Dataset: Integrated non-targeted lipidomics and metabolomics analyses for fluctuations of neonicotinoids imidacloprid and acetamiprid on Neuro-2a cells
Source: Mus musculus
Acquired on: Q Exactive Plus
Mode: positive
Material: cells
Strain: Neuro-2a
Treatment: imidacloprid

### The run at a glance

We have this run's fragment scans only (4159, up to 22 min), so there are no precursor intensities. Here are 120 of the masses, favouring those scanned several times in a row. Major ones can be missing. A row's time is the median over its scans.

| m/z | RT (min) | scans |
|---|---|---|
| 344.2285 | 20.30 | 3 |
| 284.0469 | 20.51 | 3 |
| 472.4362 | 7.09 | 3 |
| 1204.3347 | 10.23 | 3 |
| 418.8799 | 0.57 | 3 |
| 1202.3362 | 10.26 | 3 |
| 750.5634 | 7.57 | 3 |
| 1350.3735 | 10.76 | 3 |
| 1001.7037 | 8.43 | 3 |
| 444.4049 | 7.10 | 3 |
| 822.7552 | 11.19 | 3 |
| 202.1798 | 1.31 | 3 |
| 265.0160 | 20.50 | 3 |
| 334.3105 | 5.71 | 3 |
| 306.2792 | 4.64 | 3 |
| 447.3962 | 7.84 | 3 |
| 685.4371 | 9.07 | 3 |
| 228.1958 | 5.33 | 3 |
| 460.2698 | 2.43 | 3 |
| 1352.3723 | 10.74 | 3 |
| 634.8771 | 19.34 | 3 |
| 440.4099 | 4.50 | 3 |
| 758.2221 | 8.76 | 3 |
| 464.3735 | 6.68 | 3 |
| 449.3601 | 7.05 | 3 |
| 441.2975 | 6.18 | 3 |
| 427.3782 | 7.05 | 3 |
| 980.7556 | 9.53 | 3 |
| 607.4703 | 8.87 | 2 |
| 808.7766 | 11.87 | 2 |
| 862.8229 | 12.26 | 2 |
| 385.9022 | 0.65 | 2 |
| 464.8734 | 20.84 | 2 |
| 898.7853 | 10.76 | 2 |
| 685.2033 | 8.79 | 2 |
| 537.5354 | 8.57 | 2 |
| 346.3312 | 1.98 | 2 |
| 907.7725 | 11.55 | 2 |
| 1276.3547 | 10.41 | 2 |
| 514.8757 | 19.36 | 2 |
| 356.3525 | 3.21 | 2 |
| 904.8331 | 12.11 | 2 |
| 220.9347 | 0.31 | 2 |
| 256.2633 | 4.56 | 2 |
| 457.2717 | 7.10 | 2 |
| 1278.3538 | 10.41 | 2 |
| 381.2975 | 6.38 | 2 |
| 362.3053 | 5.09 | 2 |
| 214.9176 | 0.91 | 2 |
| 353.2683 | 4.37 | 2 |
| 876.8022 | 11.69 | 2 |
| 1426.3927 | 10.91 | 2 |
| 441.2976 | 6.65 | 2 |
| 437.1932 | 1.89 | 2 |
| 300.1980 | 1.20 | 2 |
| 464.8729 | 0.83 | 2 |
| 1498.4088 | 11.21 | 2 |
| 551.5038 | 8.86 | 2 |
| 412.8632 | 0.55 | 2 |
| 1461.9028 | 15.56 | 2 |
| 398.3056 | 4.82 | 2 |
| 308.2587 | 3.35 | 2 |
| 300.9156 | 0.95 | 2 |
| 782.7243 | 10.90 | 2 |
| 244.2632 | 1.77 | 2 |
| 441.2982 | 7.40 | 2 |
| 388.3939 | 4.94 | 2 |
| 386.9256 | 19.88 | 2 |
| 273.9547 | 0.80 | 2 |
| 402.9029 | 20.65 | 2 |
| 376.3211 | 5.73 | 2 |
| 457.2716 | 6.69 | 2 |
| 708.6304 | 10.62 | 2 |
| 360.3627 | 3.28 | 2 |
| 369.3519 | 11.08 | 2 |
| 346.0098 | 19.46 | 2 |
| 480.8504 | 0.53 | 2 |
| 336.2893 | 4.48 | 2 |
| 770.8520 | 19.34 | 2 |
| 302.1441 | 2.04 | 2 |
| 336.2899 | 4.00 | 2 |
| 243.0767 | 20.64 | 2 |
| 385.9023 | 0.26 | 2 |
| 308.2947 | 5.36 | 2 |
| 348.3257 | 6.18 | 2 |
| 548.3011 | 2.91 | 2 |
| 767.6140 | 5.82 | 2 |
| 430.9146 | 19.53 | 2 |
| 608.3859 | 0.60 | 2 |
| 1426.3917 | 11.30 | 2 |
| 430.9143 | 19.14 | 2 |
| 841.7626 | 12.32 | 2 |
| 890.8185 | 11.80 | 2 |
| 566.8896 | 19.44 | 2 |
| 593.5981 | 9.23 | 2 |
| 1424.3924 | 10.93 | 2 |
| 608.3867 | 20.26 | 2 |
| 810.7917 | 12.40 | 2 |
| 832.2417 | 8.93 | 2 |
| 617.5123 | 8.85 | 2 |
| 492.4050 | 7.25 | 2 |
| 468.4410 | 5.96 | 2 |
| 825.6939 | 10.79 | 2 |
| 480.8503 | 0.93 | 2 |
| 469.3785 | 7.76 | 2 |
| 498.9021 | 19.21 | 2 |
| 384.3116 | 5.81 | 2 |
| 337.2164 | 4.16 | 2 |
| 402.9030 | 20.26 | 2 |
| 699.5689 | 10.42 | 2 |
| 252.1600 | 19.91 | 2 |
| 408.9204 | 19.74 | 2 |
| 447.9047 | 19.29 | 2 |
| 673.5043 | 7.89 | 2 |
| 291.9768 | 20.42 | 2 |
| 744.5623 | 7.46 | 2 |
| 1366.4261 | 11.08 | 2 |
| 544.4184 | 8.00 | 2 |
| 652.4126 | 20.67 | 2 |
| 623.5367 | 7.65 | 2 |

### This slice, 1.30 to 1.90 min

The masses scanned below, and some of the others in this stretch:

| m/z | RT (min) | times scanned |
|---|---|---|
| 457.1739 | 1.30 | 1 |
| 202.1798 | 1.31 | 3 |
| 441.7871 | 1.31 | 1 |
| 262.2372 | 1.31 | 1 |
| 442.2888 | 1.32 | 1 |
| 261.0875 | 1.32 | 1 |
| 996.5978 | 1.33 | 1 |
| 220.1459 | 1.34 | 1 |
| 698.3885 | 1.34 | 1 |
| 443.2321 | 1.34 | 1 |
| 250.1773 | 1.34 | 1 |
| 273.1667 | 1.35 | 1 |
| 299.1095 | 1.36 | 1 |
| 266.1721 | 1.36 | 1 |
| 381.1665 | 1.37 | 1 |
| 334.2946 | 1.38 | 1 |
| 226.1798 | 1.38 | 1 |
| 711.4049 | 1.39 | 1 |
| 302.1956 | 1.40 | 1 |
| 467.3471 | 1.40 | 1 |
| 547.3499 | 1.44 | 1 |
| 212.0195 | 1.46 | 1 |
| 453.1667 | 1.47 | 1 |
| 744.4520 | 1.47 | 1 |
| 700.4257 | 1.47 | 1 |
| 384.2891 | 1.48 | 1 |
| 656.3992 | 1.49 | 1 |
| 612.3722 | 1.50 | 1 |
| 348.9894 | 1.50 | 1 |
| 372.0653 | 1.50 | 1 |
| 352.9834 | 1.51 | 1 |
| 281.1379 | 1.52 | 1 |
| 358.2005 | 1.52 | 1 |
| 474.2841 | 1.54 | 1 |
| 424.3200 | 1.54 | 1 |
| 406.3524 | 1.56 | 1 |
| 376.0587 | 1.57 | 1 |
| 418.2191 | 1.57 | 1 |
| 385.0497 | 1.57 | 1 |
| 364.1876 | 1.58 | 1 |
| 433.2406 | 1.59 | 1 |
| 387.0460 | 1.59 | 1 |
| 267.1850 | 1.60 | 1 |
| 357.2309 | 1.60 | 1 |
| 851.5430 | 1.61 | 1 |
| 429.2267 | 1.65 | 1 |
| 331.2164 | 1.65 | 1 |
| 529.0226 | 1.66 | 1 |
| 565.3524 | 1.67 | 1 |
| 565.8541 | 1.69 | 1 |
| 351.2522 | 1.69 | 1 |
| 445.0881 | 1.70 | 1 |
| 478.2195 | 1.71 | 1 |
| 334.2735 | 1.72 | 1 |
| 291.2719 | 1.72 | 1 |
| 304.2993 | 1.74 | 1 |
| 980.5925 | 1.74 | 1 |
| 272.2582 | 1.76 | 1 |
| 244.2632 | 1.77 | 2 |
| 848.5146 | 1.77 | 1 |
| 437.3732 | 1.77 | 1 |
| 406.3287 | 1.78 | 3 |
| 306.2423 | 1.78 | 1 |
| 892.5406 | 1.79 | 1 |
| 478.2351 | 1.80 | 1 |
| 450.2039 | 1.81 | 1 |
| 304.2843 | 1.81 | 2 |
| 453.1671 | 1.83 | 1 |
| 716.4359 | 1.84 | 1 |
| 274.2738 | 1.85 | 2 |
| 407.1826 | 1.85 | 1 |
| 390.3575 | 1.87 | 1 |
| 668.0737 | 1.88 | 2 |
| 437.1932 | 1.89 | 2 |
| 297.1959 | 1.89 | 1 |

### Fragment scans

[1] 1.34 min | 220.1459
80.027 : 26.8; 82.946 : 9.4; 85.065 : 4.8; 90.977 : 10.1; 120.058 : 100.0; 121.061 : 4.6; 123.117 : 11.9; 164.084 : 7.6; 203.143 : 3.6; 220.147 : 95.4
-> C11H23ClNO+; most likely C11H22ClNO as [M+H]+. No structure assigned. Confidence 0.78. Likely class: Piperidines.
Ranked candidates for C11H22ClNO [M+H]+:
- CC1(C)CC(O)CC(C)(C)N1CCCl (in silico) (18%)
- none of these (82%)
Peak formulas, by exact mass:
- m/z 80.027 C2H7ClN+
- m/z 85.065 C5H9O+
- m/z 120.058 C5H11ClN+
- m/z 164.084 C7H15ClNO+ loss of C4H8
- m/z 220.147 C11H23ClNO+ (precursor)

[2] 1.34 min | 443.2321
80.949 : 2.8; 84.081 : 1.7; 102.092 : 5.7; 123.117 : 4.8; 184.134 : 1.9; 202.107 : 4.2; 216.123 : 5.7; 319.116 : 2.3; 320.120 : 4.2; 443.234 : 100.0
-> Small ions: 102.092 C5H12NO+, 84.081 C5H10N+. No formula scored well. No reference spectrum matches.

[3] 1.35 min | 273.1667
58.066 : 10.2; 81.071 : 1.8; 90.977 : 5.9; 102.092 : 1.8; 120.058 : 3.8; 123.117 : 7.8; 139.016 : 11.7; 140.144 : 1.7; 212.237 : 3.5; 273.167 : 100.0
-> Small ions: 81.071 C6H9+, 58.066 C3H8N+. No formula scored well. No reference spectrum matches.

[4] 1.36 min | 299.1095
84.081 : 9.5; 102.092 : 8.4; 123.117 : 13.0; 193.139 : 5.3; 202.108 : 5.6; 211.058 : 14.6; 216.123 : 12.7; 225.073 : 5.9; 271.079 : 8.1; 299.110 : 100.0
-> Mass differences fit C2H4 to 271.079. Small ions: 84.081 C5H10N+. No formula scored well. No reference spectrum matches.

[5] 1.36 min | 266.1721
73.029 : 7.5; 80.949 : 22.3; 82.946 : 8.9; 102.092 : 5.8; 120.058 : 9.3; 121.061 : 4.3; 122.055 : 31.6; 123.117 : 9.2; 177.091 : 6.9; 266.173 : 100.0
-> Small ions: 102.092 C5H12NO+, 73.029 C3H5O2+. No formula scored well. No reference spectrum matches.

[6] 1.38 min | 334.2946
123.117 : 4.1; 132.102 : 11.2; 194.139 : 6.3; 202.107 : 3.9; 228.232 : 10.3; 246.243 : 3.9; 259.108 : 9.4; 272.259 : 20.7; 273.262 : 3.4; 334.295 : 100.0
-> Ion formula probably C18H40NO4+. Confidence 0.66.
Ranked candidates for C18H40NO4 [M]+:
- CCCCCCCCCC[N+](CCO)(CCO)CCOCCO (in silico) (12%)
- none of these (88%)
Peak formulas, by exact mass:
- m/z 132.102 C6H14NO2+
- m/z 194.139 C8H20NO4+
- m/z 228.232 C14H30NO+
- m/z 246.243 C14H32NO2+ loss of C4H8O2
- m/z 272.259 C16H34NO2+ loss of C2H6O2
- m/z 334.295 C18H40NO4+ (precursor)

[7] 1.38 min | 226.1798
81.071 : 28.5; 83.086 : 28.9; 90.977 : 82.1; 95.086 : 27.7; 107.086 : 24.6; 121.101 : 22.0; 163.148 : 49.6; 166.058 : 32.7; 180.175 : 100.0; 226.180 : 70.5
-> Ion formula probably C13H24NO2+. Confidence 0.88.
Peak formulas, by exact mass:
- m/z 81.071 C6H9+
- m/z 83.086 C6H11+
- m/z 95.086 C7H11+
- m/z 107.086 C8H11+
- m/z 121.101 C9H13+
- m/z 163.148 C12H19+ loss of CH5NO2
- m/z 180.175 C12H22N+ loss of CH2O2
- m/z 226.180 C13H24NO2+ (precursor)

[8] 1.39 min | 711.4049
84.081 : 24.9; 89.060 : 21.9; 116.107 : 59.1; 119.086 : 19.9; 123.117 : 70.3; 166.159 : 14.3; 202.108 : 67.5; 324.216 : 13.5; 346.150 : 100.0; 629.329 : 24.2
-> Small ions: 166.159 C11H20N+, 119.086 C9H11+, 116.107 C6H14NO+, 89.060 C4H9O2+, 84.081 C5H10N+. Ranked ion formulas (unconfirmed): C36H59N2O12+ 0.14. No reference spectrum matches.

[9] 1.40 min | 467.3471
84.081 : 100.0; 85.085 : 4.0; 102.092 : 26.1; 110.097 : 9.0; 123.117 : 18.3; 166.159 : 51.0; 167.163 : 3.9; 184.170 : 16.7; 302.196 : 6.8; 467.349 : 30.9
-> Ranked ion formulas (unconfirmed): C26H47N2O5+ 0.65. Under C26H47N2O5+: fragments: 302.196 C15H28NO5+, 184.170 C11H22NO+, 166.159 C11H20N+, 110.097 C7H12N+, 102.092 C5H12NO+, 84.081 C5H10N+. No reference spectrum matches.

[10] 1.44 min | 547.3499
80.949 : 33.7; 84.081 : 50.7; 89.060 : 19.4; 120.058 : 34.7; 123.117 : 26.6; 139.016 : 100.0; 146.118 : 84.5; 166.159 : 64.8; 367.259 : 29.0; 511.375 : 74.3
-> Mass differences fit HCl to 511.375. Small ions: 166.159 C11H20N+, 89.060 C4H9O2+, 84.081 C5H10N+. No formula scored well. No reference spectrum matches.

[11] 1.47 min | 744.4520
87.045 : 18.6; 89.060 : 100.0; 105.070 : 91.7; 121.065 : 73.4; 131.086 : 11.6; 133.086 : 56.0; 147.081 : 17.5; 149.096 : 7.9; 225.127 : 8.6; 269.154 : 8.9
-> C38H66NO13+; most likely C38H62O13 as [M+NH4]+. No structure assigned. Confidence 0.87.
Peak formulas, by exact mass:
- m/z 87.045 C4H7O2+
- m/z 89.060 C4H9O2+
- m/z 105.070 C8H9+
- m/z 121.065 C8H9O+
- m/z 131.086 C10H11+
- m/z 133.086 C6H13O3+
- m/z 147.081 C10H11O+
- m/z 149.096 C10H13O+
- m/z 225.127 C16H17O+
- m/z 269.154 C18H21O2+

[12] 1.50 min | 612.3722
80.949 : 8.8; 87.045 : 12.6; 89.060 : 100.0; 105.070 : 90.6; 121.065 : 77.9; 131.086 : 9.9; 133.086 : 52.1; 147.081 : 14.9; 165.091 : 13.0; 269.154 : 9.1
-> C32H54NO10+; most likely C32H50O10 as [M+NH4]+. No structure assigned. Confidence 0.88.
Ranked candidates for C32H50O10 [M+NH4]+:
- CC(c1ccccc1)c1ccc(OCCOCCOCCOCCOCCOCCOCCOCCOCCO)cc1 (in silico) (9%)
- OCCOCCOCCOCCOCCOCCOCCOCCOCCOc1ccccc1CCc1ccccc1 (in silico) (3%)
- none of these (88%)
Peak formulas, by exact mass:
- m/z 87.045 C4H7O2+
- m/z 89.060 C4H9O2+
- m/z 105.070 C8H9+
- m/z 121.065 C8H9O+
- m/z 131.086 C10H11+
- m/z 133.086 C6H13O3+
- m/z 147.081 C10H11O+
- m/z 165.091 C10H13O2+
- m/z 269.154 C18H21O2+

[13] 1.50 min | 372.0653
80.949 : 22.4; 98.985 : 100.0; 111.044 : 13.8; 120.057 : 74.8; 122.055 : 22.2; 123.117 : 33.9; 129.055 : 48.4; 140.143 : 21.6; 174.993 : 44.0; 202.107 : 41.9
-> Small ions: 140.143 C9H18N+, 129.055 C6H9O3+, 111.044 C6H7O2+. No formula scored well. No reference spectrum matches.

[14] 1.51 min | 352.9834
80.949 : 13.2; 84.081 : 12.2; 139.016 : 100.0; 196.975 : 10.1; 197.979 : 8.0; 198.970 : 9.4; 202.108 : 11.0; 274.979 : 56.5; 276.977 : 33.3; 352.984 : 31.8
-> Likely inorganic or metal-containing ion. Confidence 0.80.

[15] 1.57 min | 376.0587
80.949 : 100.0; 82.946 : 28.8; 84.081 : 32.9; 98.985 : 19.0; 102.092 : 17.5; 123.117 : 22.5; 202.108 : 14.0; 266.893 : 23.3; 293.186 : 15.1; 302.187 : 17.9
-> Small ions: 102.092 C5H12NO+, 84.081 C5H10N+. No formula scored well. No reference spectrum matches.

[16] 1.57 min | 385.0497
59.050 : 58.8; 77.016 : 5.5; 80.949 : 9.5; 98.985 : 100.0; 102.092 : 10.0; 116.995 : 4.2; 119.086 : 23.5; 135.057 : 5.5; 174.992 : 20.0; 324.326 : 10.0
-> Small ions: 119.086 C9H11+, 102.092 C5H12NO+, 59.050 C3H7O+. No formula scored well. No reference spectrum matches.

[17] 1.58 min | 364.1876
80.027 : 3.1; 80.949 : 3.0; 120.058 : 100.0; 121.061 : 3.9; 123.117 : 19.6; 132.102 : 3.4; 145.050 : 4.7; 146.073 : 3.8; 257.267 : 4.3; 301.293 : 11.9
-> Ranked ion formulas (unconfirmed): C16H31NO6P+ 0.09. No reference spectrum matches.

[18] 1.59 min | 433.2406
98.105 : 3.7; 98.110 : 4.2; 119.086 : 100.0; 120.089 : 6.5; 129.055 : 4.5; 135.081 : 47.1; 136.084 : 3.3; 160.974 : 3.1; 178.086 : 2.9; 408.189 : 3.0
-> Small ions: 119.086 C9H11+. No formula scored well. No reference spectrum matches.

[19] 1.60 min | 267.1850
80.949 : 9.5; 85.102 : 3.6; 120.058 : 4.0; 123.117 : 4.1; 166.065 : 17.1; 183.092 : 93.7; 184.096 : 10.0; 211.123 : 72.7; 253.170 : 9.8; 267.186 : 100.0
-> Composition C18H23N2+; not identified further. Confidence 0.97.
Peak formulas, by exact mass:
- m/z 166.065 C12H8N+
- m/z 183.092 C12H11N2+ loss of C6H12
- m/z 211.123 C14H15N2+ loss of C4H8
- m/z 253.170 C17H21N2+ loss of CH2
- m/z 267.186 C18H23N2+ (precursor)

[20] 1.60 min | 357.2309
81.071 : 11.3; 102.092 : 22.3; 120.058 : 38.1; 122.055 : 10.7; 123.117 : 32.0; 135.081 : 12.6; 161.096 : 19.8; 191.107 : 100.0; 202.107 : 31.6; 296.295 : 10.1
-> Small ions: 135.081 C9H11O+, 102.092 C5H12NO+, 81.071 C6H9+. No formula scored well. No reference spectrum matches.

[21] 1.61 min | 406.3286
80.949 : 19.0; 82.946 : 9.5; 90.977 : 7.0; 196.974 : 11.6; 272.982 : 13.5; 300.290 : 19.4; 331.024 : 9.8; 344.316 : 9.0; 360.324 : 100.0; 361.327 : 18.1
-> Composition C23H45NNaO3+; not identified further. This ion alone may not settle the call. Confidence 0.91.
Peak formulas, by exact mass:
- m/z 300.290 C18H38NO2+
- m/z 344.316 C20H42NO3+ loss of C3H3Na
- m/z 360.324 C22H43NNaO+ loss of CH2O2

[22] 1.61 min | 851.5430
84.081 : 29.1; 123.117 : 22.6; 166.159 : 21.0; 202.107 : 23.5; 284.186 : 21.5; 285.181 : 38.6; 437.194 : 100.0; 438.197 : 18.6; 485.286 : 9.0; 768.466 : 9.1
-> Small ions: 166.159 C11H20N+, 84.081 C5H10N+. No formula scored well. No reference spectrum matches.

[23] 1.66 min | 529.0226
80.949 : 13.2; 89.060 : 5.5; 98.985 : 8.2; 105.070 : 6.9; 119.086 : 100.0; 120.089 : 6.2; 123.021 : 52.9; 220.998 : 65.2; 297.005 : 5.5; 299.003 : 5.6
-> Small ions: 119.086 C9H11+, 105.070 C8H9+, 89.060 C4H9O2+. No formula scored well. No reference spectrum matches.

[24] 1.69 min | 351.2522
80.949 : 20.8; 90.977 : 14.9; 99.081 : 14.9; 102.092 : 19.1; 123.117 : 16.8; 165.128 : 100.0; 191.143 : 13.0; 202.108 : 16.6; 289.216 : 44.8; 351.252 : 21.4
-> Composition C21H35O4+; not identified further. Confidence 0.92.
Peak formulas, by exact mass:
- m/z 99.081 C6H11O+
- m/z 165.128 C11H17O+
- m/z 191.143 C13H19O+
- m/z 289.216 C19H29O2+ loss of C2H6O2
- m/z 351.252 C21H35O4+ (precursor)

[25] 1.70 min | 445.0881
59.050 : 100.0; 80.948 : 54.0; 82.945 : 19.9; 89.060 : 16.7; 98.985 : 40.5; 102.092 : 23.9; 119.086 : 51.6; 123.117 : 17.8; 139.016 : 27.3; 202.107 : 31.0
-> Small ions: 119.086 C9H11+, 102.092 C5H12NO+, 89.060 C4H9O2+, 59.050 C3H7O+. No formula scored well. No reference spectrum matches.

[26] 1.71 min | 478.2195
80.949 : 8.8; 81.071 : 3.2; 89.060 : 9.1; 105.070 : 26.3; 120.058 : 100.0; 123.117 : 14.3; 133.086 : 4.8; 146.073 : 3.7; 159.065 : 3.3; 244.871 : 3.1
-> Small ions: 105.070 C8H9+, 89.060 C4H9O2+. No formula scored well. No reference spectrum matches.

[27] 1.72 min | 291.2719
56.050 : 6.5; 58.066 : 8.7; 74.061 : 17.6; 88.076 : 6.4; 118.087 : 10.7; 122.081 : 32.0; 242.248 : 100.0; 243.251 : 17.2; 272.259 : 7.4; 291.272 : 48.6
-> Ion formula probably C16H36NO3+. The selected precursor is its M+1 isotope peak. Confidence 0.77.

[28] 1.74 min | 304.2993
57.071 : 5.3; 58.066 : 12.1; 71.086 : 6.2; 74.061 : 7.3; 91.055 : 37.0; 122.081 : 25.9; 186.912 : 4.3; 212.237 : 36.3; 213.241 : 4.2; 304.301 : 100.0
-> Composition C21H38N+; not identified further. Confidence 0.99. Likely class: Benzene and substituted derivatives.
Peak formulas, by exact mass:
- m/z 57.071 C4H9+
- m/z 58.066 C3H8N+
- m/z 71.086 C5H11+
- m/z 91.055 C7H7+
- m/z 212.237 C14H30N+ loss of C7H8
- m/z 304.301 C21H38N+ (precursor)

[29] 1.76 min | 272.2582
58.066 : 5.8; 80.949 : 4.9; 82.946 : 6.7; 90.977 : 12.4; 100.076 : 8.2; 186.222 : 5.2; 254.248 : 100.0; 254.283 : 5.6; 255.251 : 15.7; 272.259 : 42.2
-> C16H34NO2+; most likely C16H33NO2 as [M+H]+. No structure assigned. Confidence 0.78.
Ranked candidates for C16H33NO2 [M+H]+:
- CCCCCCCCCCCCN1CCOC(O)C1 (in silico) (11%)
- none of these (89%)
Peak formulas, by exact mass:
- m/z 58.066 C3H8N+
- m/z 100.076 C5H10NO+
- m/z 186.222 C12H28N+ loss of C4H6O2
- m/z 254.248 C16H32NO+ loss of H2O
- m/z 272.259 C16H34NO2+ (precursor)

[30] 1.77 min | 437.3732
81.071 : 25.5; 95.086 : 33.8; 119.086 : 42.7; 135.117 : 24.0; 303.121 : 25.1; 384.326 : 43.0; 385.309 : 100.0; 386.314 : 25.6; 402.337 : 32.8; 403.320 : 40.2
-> Mass differences fit H2O + NH3 to 402.337. Small ions: 135.117 C10H15+, 119.086 C9H11+, 95.086 C7H11+, 81.071 C6H9+. No formula scored well. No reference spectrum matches.

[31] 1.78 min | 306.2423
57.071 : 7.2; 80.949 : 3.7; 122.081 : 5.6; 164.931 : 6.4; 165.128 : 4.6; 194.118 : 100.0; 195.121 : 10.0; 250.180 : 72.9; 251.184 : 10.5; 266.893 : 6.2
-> Composition C19H32NO2+; not identified further. Confidence 1.00. Likely class: Benzene and substituted derivatives.
Peak formulas, by exact mass:
- m/z 57.071 C4H9+
- m/z 165.128 C11H17O+
- m/z 194.118 C11H16NO2+
- m/z 250.180 C15H24NO2+ loss of C4H8

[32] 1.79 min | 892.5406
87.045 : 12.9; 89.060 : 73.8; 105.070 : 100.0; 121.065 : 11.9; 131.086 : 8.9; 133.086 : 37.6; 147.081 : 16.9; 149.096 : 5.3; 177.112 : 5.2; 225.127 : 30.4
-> C48H78NO14+; most likely C48H74O14 as [M+NH4]+. No structure assigned. Confidence 0.95. Likely class: Benzene and substituted derivatives.
Peak formulas, by exact mass:
- m/z 87.045 C4H7O2+
- m/z 105.070 C8H9+
- m/z 121.065 C8H9O+
- m/z 131.086 C10H11+
- m/z 147.081 C10H11O+
- m/z 149.096 C10H13O+
- m/z 225.127 C16H17O+

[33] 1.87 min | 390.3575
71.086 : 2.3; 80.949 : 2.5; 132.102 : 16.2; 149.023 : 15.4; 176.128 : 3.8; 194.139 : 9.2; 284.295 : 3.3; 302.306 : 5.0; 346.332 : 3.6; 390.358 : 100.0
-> C22H48NO4+; most likely C22H48NO4 as [M]+. No structure assigned. Confidence 0.92.
Ranked candidates for C22H48NO4 [M]+:
- CCCCCCCCCCCCCC[N+](CCO)(CCO)CCOCCO (in silico) (21%)
- none of these (79%)
Peak formulas, by exact mass:
- m/z 71.086 C5H11+
- m/z 132.102 C6H14NO2+
- m/z 176.128 C8H18NO3+
- m/z 194.139 C8H20NO4+
- m/z 284.295 C18H38NO+
- m/z 302.306 C18H40NO2+ loss of C4H8O2
- m/z 346.332 C20H44NO3+ loss of C2H4O
- m/z 390.358 C22H48NO4+ (precursor)

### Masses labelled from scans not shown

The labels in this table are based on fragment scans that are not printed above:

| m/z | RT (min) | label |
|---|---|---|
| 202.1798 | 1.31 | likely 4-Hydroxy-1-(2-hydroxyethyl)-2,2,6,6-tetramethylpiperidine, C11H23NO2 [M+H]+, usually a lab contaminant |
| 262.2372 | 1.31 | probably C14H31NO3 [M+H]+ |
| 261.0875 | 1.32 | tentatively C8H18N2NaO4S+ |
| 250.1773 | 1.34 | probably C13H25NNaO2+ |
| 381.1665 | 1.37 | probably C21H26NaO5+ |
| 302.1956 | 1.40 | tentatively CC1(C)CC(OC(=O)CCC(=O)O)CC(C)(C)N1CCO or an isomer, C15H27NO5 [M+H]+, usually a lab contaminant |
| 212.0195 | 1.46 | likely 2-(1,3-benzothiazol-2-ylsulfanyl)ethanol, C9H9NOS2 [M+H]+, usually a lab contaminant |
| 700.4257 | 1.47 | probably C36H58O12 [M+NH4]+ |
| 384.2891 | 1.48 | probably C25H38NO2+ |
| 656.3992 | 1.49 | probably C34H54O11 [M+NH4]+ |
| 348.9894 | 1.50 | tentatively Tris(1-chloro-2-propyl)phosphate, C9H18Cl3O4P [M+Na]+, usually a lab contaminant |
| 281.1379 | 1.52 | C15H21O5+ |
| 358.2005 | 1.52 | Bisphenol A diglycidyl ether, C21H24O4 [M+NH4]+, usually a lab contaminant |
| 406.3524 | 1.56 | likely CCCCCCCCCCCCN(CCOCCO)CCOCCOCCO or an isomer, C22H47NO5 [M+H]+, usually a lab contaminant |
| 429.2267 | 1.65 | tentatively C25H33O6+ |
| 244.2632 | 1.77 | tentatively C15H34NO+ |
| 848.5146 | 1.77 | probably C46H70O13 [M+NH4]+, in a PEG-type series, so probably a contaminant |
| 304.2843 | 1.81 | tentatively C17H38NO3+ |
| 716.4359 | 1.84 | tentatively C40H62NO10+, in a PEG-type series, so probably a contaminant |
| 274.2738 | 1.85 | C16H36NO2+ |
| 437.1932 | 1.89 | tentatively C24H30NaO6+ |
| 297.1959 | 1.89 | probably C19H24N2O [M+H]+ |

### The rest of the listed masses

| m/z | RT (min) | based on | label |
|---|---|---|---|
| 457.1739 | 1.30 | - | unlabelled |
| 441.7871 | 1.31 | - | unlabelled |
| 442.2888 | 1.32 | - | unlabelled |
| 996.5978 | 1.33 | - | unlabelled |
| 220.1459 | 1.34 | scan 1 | probably C11H22ClNO [M+H]+ |
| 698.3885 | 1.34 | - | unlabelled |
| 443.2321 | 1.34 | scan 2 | unlabelled |
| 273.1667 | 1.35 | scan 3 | unlabelled |
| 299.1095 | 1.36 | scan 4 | unlabelled |
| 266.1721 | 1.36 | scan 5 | unlabelled |
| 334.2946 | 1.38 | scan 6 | tentatively C18H40NO4+ |
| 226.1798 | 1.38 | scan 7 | tentatively C13H24NO2+ |
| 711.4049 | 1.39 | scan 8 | unlabelled |
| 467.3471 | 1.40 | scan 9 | unlabelled |
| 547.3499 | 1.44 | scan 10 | unlabelled |
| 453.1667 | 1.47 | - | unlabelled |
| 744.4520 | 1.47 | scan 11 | probably C38H62O13 [M+NH4]+ |
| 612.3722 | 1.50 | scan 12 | probably C32H50O10 [M+NH4]+ |
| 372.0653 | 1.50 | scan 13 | unlabelled |
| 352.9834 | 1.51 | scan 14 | probably an inorganic or metal-containing ion |
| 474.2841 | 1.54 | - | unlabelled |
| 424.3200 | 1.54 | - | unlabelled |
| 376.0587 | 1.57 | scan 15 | unlabelled |
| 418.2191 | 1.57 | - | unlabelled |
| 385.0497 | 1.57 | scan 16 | unlabelled |
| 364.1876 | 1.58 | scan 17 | unlabelled |
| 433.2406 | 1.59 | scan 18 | unlabelled |
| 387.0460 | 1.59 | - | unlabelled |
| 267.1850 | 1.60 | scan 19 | C18H23N2+ |
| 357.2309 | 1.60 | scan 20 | unlabelled |
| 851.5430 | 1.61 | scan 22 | unlabelled |
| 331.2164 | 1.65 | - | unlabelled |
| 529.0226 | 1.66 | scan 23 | unlabelled |
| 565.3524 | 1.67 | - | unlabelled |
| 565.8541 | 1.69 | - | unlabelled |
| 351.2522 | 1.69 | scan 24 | C21H35O4+ |
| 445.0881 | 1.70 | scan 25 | unlabelled |
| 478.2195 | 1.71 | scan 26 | unlabelled |
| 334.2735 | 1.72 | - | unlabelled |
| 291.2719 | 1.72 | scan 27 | perhaps an isotope peak of C16H36NO3+ |
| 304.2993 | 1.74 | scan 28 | C21H38N+ |
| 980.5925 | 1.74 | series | likely an ethoxylated polymer, one of a series 44.026 Da apart in neutral mass |
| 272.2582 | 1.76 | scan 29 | probably C16H33NO2 [M+H]+ |
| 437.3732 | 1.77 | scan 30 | unlabelled |
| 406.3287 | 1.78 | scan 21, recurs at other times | probably C23H45NNaO3+ (perhaps background, or a peak's tail) |
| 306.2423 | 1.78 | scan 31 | C19H32NO2+ |
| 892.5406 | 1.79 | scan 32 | probably C48H74O14 [M+NH4]+, in a PEG-type series, so probably a contaminant |
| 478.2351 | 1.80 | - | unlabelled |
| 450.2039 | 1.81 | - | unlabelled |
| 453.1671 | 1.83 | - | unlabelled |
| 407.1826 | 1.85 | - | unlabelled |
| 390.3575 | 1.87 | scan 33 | probably C22H48NO4 [M]+ |
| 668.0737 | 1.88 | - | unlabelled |